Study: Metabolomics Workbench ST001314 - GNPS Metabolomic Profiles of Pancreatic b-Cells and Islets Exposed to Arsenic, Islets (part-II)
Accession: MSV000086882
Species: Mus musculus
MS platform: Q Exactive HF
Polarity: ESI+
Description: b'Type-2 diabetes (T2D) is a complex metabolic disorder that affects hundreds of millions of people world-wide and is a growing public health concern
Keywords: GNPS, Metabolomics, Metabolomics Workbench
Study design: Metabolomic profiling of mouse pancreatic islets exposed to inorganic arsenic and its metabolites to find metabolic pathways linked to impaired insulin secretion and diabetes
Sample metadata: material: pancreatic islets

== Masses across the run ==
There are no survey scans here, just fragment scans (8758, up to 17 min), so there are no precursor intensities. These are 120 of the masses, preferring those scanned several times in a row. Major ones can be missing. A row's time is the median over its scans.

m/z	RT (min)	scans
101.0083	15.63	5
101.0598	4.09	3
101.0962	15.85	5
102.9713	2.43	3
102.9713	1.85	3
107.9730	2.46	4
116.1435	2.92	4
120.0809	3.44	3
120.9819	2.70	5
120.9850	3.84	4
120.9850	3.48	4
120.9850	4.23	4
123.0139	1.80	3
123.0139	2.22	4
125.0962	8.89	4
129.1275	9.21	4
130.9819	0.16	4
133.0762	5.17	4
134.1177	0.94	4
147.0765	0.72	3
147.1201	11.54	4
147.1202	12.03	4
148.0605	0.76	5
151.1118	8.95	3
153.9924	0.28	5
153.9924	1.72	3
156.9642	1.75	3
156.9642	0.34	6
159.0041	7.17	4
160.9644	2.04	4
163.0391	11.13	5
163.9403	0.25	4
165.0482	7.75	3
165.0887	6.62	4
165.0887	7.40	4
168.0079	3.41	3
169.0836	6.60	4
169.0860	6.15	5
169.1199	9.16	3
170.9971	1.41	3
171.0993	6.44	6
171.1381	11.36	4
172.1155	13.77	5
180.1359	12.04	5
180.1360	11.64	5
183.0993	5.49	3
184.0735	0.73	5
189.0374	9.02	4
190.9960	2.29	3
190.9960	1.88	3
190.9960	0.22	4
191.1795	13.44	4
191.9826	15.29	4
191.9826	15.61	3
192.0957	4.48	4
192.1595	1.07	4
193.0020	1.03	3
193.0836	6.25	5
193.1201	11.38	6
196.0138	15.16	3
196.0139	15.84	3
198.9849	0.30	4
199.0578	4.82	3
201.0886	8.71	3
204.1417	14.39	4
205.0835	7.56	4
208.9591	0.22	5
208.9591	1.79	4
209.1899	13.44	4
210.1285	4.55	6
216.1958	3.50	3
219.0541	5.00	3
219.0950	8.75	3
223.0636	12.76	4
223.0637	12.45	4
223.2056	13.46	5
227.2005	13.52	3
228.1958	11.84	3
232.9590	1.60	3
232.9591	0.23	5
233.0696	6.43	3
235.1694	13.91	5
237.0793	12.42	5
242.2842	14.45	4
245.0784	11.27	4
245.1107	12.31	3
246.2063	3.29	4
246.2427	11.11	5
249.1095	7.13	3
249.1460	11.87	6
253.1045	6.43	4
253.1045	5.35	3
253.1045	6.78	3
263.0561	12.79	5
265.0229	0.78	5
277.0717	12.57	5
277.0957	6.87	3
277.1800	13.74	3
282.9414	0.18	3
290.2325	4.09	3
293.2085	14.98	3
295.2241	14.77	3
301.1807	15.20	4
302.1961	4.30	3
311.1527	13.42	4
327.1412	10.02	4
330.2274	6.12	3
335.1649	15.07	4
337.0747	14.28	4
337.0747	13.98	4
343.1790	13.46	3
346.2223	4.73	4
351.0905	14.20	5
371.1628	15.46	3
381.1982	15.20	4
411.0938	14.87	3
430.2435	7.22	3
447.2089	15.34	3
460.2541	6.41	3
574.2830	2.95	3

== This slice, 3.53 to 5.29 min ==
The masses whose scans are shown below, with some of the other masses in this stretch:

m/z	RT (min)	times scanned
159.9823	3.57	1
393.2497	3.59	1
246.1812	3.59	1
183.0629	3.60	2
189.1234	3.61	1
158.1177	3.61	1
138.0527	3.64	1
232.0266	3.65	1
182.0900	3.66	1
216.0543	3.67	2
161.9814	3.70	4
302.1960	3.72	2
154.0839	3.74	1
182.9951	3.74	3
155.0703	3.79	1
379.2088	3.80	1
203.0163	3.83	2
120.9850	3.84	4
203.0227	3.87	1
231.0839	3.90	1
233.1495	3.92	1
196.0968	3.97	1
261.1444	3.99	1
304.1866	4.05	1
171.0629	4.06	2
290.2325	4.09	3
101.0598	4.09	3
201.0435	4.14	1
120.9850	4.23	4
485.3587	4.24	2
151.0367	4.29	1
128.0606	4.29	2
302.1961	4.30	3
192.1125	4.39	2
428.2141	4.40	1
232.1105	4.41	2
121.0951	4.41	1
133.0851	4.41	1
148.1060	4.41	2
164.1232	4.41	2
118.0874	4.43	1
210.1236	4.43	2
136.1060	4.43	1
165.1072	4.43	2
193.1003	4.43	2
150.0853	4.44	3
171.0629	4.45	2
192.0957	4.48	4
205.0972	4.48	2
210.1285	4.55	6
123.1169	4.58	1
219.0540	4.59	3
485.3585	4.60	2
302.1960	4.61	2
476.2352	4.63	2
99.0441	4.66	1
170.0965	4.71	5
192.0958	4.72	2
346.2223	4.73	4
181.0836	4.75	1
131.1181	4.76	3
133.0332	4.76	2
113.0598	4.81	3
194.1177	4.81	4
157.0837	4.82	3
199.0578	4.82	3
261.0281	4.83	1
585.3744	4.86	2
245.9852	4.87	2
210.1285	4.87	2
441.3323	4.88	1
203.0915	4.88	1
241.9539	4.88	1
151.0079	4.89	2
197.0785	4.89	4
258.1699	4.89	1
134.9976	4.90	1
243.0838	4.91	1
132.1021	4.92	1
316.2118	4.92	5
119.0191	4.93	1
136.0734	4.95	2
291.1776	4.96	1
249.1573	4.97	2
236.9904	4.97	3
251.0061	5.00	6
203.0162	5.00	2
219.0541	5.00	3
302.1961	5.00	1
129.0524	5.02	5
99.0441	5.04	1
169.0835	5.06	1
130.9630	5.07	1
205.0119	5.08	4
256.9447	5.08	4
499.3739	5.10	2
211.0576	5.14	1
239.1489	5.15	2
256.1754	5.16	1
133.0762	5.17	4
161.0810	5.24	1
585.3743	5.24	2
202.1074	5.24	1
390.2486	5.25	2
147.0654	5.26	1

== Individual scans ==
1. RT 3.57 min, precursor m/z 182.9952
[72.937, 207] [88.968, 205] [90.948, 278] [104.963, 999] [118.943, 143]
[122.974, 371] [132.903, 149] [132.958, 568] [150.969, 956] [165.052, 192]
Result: Likely inorganic or metal-containing ion. Confidence 0.80.

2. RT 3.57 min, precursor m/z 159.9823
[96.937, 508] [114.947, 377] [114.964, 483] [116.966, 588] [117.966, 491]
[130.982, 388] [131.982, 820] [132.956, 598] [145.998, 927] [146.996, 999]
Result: Likely inorganic or metal-containing ion. Confidence 0.80.

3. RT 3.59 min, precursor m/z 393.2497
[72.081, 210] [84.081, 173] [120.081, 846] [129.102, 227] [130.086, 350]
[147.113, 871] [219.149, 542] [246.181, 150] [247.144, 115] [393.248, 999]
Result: Tentatively valylphenylalanyllysine, CC(C)C(N)C(=O)NC(Cc1ccccc1)C(=O)NC(CCCCN)C(=O)O or a related isomer (C20H32N4O4, [M+H]+). Confidence 0.66.
Peaks: 72.081 C4H10N+; 84.081 C5H10N+; 120.081 C8H10N+; 129.102 C6H13N2O+; 130.086 C6H12NO2+; 147.113 C6H15N2O2+; 219.149 C13H19N2O+ (loss of C7H14N2O3); 246.181 C11H24N3O3+ (loss of C9H9NO); 247.144 C14H19N2O2+ (loss of C6H14N2O2); 393.248 C20H33N4O4+ (precursor)

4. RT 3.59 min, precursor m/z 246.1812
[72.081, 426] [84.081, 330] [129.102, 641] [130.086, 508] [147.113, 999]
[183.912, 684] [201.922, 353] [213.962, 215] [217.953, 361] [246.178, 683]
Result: Unknown.

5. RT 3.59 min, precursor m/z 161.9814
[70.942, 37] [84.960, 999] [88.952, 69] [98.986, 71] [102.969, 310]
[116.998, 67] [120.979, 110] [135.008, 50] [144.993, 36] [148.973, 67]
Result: Likely inorganic or metal-containing ion. Confidence 0.80.

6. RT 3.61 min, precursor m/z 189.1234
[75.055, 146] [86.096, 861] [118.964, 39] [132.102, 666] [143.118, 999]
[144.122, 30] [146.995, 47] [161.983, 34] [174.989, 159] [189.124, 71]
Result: Ion C8H17N2O3+, likely [M+H]+ of C8H16N2O3; structure open. Confidence 0.97.
Peaks: 75.055 C2H7N2O+ (loss of C6H10O2); 86.096 C5H12N+ (loss of C3H5NO3); 132.102 C6H14NO2+ (loss of C2H3NO); 143.118 C7H15N2O+ (loss of CH2O2); 189.124 C8H17N2O3+ (precursor)
Chance of each structure for C8H16N2O3 [M+H]+: 17% Gly-Ile, CCC(C)C(NC(=O)CN)C(=O)O; 83% something else

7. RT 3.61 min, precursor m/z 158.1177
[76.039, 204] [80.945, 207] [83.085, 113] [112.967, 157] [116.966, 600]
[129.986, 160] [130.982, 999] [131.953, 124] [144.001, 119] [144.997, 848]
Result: Precursor loses C2H5NO2 to 83.085.

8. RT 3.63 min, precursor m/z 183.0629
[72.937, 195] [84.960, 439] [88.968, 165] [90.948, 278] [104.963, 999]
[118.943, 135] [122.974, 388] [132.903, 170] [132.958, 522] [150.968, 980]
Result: Likely inorganic or metal-containing ion. Confidence 0.80.

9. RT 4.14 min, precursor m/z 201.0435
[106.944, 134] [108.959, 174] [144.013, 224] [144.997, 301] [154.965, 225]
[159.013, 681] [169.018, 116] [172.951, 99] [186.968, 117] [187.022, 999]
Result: Precursor loses CH4O to 169.018.

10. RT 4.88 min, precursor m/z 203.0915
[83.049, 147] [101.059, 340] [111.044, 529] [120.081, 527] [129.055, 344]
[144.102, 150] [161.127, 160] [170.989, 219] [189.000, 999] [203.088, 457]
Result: No confident match or formula.

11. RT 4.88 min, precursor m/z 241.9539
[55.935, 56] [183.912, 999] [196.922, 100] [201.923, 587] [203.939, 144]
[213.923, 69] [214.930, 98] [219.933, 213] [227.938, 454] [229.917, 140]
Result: Likely inorganic or metal-containing ion. Confidence 0.80.

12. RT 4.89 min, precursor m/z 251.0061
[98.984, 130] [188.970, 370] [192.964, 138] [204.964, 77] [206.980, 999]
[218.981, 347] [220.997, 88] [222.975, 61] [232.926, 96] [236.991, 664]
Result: Likely inorganic or metal-containing ion. Confidence 0.80.

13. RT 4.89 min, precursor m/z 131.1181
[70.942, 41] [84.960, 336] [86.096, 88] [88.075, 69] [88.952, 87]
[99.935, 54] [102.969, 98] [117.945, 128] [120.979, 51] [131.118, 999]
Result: Likely inorganic or metal-containing ion. Confidence 0.80.

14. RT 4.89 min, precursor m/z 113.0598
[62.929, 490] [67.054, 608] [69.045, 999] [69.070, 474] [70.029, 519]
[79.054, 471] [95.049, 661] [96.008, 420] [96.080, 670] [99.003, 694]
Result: Ion C6H9O2+, likely [M+H]+ of C6H8O2; structure open.

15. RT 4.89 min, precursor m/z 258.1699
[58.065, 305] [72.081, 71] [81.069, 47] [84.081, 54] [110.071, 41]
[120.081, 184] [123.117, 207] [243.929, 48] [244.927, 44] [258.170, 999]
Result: Ion C13H24NO4+, likely [M+H]+ of C13H23NO4; structure open. Confidence 0.74.
Peaks: 58.065 C3H8N+; 72.081 C4H10N+ (loss of C9H14O4); 81.069 C6H9+ (loss of C7H15NO4); 84.081 C5H10N+ (loss of C8H14O4); 120.081 C8H10N+; 123.117 C9H15+ (loss of C4H9NO4); 258.170 C13H24NO4+ (precursor)
Chance of each structure for C13H23NO4 [M+H]+: 49% 4-oxo-4-(2,2,6,6-tetramethylpiperidin-4-yl)oxybutanoic acid, CC1(C)CC(OC(=O)CCC(=O)O)CC(C)(C)N1; 51% something else

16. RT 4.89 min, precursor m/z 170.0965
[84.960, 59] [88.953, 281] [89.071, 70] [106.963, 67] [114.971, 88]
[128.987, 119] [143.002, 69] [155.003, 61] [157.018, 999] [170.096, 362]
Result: Best ion formula, uncertain: C12H12N+. Much of the strong signal is not assigned to this ion.

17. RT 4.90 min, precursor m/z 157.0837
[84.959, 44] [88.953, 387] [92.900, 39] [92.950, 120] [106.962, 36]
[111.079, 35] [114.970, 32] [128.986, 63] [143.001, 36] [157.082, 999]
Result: Likely inorganic or metal-containing ion. This scan alone may not settle the call. Confidence 0.78.

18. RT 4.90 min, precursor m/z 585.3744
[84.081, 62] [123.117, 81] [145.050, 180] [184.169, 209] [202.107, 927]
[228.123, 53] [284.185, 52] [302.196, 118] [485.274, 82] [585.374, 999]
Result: Ion C30H53N2O9+, likely [M+H]+ of C30H52N2O9; structure open. Confidence 0.78.
Peaks: 84.081 C5H10N+; 123.117 C9H15+; 145.050 C6H9O4+; 184.169 C11H22NO+; 202.107 C9H16NO4+; 228.123 C11H18NO4+; 284.185 C15H26NO4+; 302.196 C15H28NO5+; 485.274 C25H41O9+ (loss of C5H12N2); 585.374 C30H53N2O9+ (precursor)
Chance of each structure for C30H52N2O9 [M+H]+: 16% CC1(C)CC(O)CC(C)(C)N1CCOC(=O)CCC(=O)OC1CC(C)(C)N(CCOC(=O)CCC(=O)O)C(C)(C)C1 (in silico); 84% something else

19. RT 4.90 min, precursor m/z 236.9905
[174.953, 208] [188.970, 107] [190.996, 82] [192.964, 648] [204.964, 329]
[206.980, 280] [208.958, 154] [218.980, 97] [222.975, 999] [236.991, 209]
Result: Likely inorganic or metal-containing ion. Confidence 0.80.

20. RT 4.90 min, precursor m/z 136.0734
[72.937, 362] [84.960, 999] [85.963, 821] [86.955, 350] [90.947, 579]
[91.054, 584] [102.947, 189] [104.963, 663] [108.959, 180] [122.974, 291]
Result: Likely inorganic or metal-containing ion. Confidence 0.80.

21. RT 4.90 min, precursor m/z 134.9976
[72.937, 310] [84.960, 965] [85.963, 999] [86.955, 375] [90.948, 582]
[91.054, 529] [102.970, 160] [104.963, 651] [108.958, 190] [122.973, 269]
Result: Likely inorganic or metal-containing ion. Confidence 0.80.

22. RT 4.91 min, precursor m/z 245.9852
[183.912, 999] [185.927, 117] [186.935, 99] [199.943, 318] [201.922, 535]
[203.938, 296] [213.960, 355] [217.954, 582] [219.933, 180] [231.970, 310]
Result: Likely inorganic or metal-containing ion. Confidence 0.80.

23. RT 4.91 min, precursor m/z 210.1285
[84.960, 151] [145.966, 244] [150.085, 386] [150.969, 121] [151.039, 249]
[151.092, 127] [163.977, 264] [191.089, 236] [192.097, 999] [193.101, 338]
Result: No annotation.

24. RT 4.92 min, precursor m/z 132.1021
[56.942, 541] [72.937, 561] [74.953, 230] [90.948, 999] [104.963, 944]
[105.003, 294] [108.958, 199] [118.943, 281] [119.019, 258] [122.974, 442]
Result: Likely inorganic or metal-containing ion. Confidence 0.80.

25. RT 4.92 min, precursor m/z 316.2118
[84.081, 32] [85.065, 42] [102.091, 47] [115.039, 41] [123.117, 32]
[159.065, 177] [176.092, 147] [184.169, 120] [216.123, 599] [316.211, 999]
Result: Tentatively COC(=O)CCC(=O)OCCN1C(C)(C)CC(O)CC1(C)C (C16H29NO5, [M+H]+). Confidence 0.65.
Peaks: 84.081 C5H10N+; 85.065 C5H9O+; 102.091 C5H12NO+; 115.039 C5H7O3+; 123.117 C9H15+ (loss of C7H15NO5); 159.065 C7H11O4+ (loss of C9H19NO); 176.092 C7H14NO4+ (loss of C9H16O); 184.169 C11H22NO+ (loss of C5H8O4); 216.123 C10H18NO4+ (loss of C6H12O); 316.211 C16H30NO5+ (precursor)
Chance of each structure for C16H29NO5 [M+H]+: 65% COC(=O)CCC(=O)OCCN1C(C)(C)CC(O)CC1(C)C; 6% C=C(CC(=O)OC)OOCCN1C(C)(C)CC(O)CC1(C)C; 3% COC(=O)CCC(=O)OCCN1C(C)(C)CCC(O)C1(C)C; 26% something else

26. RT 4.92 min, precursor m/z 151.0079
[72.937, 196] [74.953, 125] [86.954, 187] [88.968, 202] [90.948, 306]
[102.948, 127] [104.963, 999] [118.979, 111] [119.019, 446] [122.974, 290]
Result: Likely inorganic or metal-containing ion. Confidence 0.80.

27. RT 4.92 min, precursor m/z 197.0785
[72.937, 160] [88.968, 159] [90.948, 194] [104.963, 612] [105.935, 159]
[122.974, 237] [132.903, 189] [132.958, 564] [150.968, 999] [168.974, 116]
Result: Likely inorganic or metal-containing ion. Confidence 0.80.

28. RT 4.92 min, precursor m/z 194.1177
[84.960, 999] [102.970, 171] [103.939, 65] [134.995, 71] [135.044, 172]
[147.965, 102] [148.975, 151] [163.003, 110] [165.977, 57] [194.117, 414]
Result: Best ion formula, uncertain: C11H16NO2+. This spectrum alone may not be enough to confirm it. Much of the strong signal is not assigned to this ion.

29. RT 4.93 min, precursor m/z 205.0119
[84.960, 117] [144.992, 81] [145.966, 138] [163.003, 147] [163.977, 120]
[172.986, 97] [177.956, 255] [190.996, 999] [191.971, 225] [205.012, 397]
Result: Likely inorganic or metal-containing ion. Confidence 0.80.

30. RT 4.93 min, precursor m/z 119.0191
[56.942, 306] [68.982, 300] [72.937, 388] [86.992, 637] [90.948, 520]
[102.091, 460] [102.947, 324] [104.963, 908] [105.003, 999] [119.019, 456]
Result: Precursor loses CH4O to 86.992.

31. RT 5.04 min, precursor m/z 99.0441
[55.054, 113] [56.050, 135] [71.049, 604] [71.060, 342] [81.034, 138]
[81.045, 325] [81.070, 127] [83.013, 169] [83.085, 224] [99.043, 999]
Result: Ion C5H7O2+, likely [M+H]+ of C5H6O2; structure open.

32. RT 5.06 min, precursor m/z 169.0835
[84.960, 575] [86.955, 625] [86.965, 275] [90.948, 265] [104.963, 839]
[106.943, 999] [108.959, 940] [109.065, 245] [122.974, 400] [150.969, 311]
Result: Likely inorganic or metal-containing ion. Confidence 0.80.

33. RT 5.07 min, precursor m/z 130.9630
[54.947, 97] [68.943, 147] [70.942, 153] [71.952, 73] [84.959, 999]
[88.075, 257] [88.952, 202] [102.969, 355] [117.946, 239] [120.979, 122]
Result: Likely inorganic or metal-containing ion. Confidence 0.80.

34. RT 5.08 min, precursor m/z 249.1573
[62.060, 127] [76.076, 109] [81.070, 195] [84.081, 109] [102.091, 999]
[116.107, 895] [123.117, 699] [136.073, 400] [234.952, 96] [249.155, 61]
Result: Unknown.

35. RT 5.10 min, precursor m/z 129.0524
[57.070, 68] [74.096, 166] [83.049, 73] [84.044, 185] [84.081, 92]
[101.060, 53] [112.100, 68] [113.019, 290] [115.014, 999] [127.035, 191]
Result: Likely magnesium adduct ion: MgC6H10Na+. Confidence 0.62.

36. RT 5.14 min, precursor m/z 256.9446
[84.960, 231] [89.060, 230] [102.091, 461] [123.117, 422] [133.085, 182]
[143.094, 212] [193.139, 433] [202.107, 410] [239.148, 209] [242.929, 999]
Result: Likely inorganic or metal-containing ion. This scan alone may not settle the call. Confidence 0.78.

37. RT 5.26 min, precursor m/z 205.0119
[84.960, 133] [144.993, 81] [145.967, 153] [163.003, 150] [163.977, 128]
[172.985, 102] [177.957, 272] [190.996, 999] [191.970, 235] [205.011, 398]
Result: Likely inorganic or metal-containing ion. Confidence 0.80.

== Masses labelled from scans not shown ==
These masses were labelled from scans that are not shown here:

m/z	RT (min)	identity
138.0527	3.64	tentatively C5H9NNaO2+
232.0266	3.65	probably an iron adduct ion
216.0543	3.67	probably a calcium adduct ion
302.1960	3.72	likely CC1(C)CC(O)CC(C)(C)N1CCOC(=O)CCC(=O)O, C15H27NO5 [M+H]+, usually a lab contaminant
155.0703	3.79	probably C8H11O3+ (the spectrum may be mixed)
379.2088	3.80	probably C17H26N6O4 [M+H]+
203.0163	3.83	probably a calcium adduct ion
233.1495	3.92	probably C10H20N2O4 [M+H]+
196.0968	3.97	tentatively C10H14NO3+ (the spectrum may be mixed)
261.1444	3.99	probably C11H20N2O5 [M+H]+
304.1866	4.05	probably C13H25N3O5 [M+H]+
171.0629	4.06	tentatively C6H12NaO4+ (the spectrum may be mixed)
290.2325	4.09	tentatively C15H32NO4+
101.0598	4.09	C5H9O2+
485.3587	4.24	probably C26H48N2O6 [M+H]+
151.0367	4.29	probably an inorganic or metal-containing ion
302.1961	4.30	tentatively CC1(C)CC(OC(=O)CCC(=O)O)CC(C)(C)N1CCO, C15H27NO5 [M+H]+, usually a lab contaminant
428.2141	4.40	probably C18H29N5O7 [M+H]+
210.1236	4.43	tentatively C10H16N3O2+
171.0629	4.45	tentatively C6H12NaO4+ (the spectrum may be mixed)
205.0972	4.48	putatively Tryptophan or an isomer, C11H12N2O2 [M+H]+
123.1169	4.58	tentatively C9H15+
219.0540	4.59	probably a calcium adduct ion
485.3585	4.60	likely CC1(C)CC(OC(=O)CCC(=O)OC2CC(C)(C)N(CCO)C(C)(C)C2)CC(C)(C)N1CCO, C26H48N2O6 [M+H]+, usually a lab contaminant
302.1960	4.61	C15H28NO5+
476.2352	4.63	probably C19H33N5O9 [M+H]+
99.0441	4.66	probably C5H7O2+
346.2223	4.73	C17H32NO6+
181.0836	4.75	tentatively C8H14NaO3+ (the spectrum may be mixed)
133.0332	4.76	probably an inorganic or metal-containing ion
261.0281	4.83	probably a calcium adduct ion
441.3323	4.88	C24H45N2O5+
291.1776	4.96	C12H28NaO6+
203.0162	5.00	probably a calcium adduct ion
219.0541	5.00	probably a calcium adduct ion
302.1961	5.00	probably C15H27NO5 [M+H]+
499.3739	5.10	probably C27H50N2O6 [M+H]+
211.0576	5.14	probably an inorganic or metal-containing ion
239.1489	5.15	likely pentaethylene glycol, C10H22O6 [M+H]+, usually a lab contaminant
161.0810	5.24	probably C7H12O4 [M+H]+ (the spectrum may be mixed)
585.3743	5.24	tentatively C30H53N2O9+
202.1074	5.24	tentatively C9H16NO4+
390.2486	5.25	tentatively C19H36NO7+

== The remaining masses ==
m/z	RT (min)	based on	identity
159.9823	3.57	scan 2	probably an inorganic or metal-containing ion
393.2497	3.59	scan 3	tentatively valylphenylalanyllysine or an isomer, C20H32N4O4 [M+H]+
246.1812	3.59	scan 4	not assigned
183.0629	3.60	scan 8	probably an inorganic or metal-containing ion
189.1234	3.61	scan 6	probably C8H16N2O3 [M+H]+
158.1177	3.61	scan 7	not assigned
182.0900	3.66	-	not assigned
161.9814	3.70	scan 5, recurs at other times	probably an inorganic or metal-containing ion (perhaps background, or a peak's tail)
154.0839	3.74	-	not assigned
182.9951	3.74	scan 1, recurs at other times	probably an inorganic or metal-containing ion (perhaps background, or a peak's tail)
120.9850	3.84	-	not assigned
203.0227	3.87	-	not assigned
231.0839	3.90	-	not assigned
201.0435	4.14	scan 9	not assigned
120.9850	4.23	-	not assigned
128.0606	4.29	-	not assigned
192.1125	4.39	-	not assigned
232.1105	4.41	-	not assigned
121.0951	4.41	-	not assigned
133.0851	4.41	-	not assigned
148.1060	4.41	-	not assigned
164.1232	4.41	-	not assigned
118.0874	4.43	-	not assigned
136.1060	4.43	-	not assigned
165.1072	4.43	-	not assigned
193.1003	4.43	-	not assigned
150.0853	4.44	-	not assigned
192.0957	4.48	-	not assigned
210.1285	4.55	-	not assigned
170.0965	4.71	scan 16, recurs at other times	tentatively C12H12N+ (the spectrum may be mixed) (perhaps background, or a peak's tail)
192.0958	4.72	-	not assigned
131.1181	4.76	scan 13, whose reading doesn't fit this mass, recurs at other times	not assigned (perhaps background, or a peak's tail)
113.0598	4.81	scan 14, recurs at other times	probably C6H8O2 [M+H]+ (perhaps background, or a peak's tail)
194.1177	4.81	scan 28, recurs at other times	tentatively C11H16NO2+ (the spectrum may be mixed) (perhaps background, or a peak's tail)
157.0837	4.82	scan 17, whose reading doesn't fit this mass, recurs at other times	not assigned (perhaps background, or a peak's tail)
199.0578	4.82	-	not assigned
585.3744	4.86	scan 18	probably C30H52N2O9 [M+H]+
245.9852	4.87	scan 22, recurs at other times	probably an inorganic or metal-containing ion (perhaps background, or a peak's tail)
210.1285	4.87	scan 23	not assigned
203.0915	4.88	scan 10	not assigned
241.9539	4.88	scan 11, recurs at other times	probably an inorganic or metal-containing ion (perhaps background, or a peak's tail)
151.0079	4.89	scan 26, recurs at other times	probably an inorganic or metal-containing ion (perhaps background, or a peak's tail)
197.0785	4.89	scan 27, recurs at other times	probably an inorganic or metal-containing ion (perhaps background, or a peak's tail)
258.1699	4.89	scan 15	probably C13H23NO4 [M+H]+
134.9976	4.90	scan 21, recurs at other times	probably an inorganic or metal-containing ion (perhaps background, or a peak's tail)
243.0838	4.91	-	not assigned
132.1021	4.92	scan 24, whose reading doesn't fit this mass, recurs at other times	not assigned (perhaps background, or a peak's tail)
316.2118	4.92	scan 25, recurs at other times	tentatively COC(=O)CCC(=O)OCCN1C(C)(C)CC(O)CC1(C)C, C16H29NO5 [M+H]+, usually a lab contaminant (perhaps background, or a peak's tail)
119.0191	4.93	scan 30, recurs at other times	not assigned (perhaps background, or a peak's tail)
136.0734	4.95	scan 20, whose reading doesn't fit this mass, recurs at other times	not assigned (perhaps background, or a peak's tail)
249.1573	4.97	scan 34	not assigned
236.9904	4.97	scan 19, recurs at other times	probably an inorganic or metal-containing ion (perhaps background, or a peak's tail)
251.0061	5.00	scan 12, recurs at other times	probably an inorganic or metal-containing ion (perhaps background, or a peak's tail)
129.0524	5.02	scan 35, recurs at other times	probably a magnesium adduct ion (perhaps background, or a peak's tail)
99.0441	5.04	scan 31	probably C5H6O2 [M+H]+
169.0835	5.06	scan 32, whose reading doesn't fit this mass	not assigned
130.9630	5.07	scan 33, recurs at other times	probably an inorganic or metal-containing ion (perhaps background, or a peak's tail)
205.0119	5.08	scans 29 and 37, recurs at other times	probably an inorganic or metal-containing ion (perhaps background, or a peak's tail)
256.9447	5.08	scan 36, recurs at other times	probably an inorganic or metal-containing ion (perhaps background, or a peak's tail)
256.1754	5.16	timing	probably [M+NH4]+ of the molecule that gives 239.1489 (likely pentaethylene glycol), usually a lab contaminant
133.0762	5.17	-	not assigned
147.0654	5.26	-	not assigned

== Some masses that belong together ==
- At 5.15 min, 2 masses probably come from one molecule, likely pentaethylene glycol (C10H22O6), usually a lab contaminant: 239.1489 [M+H]+ and 256.1754 [M+NH4]+.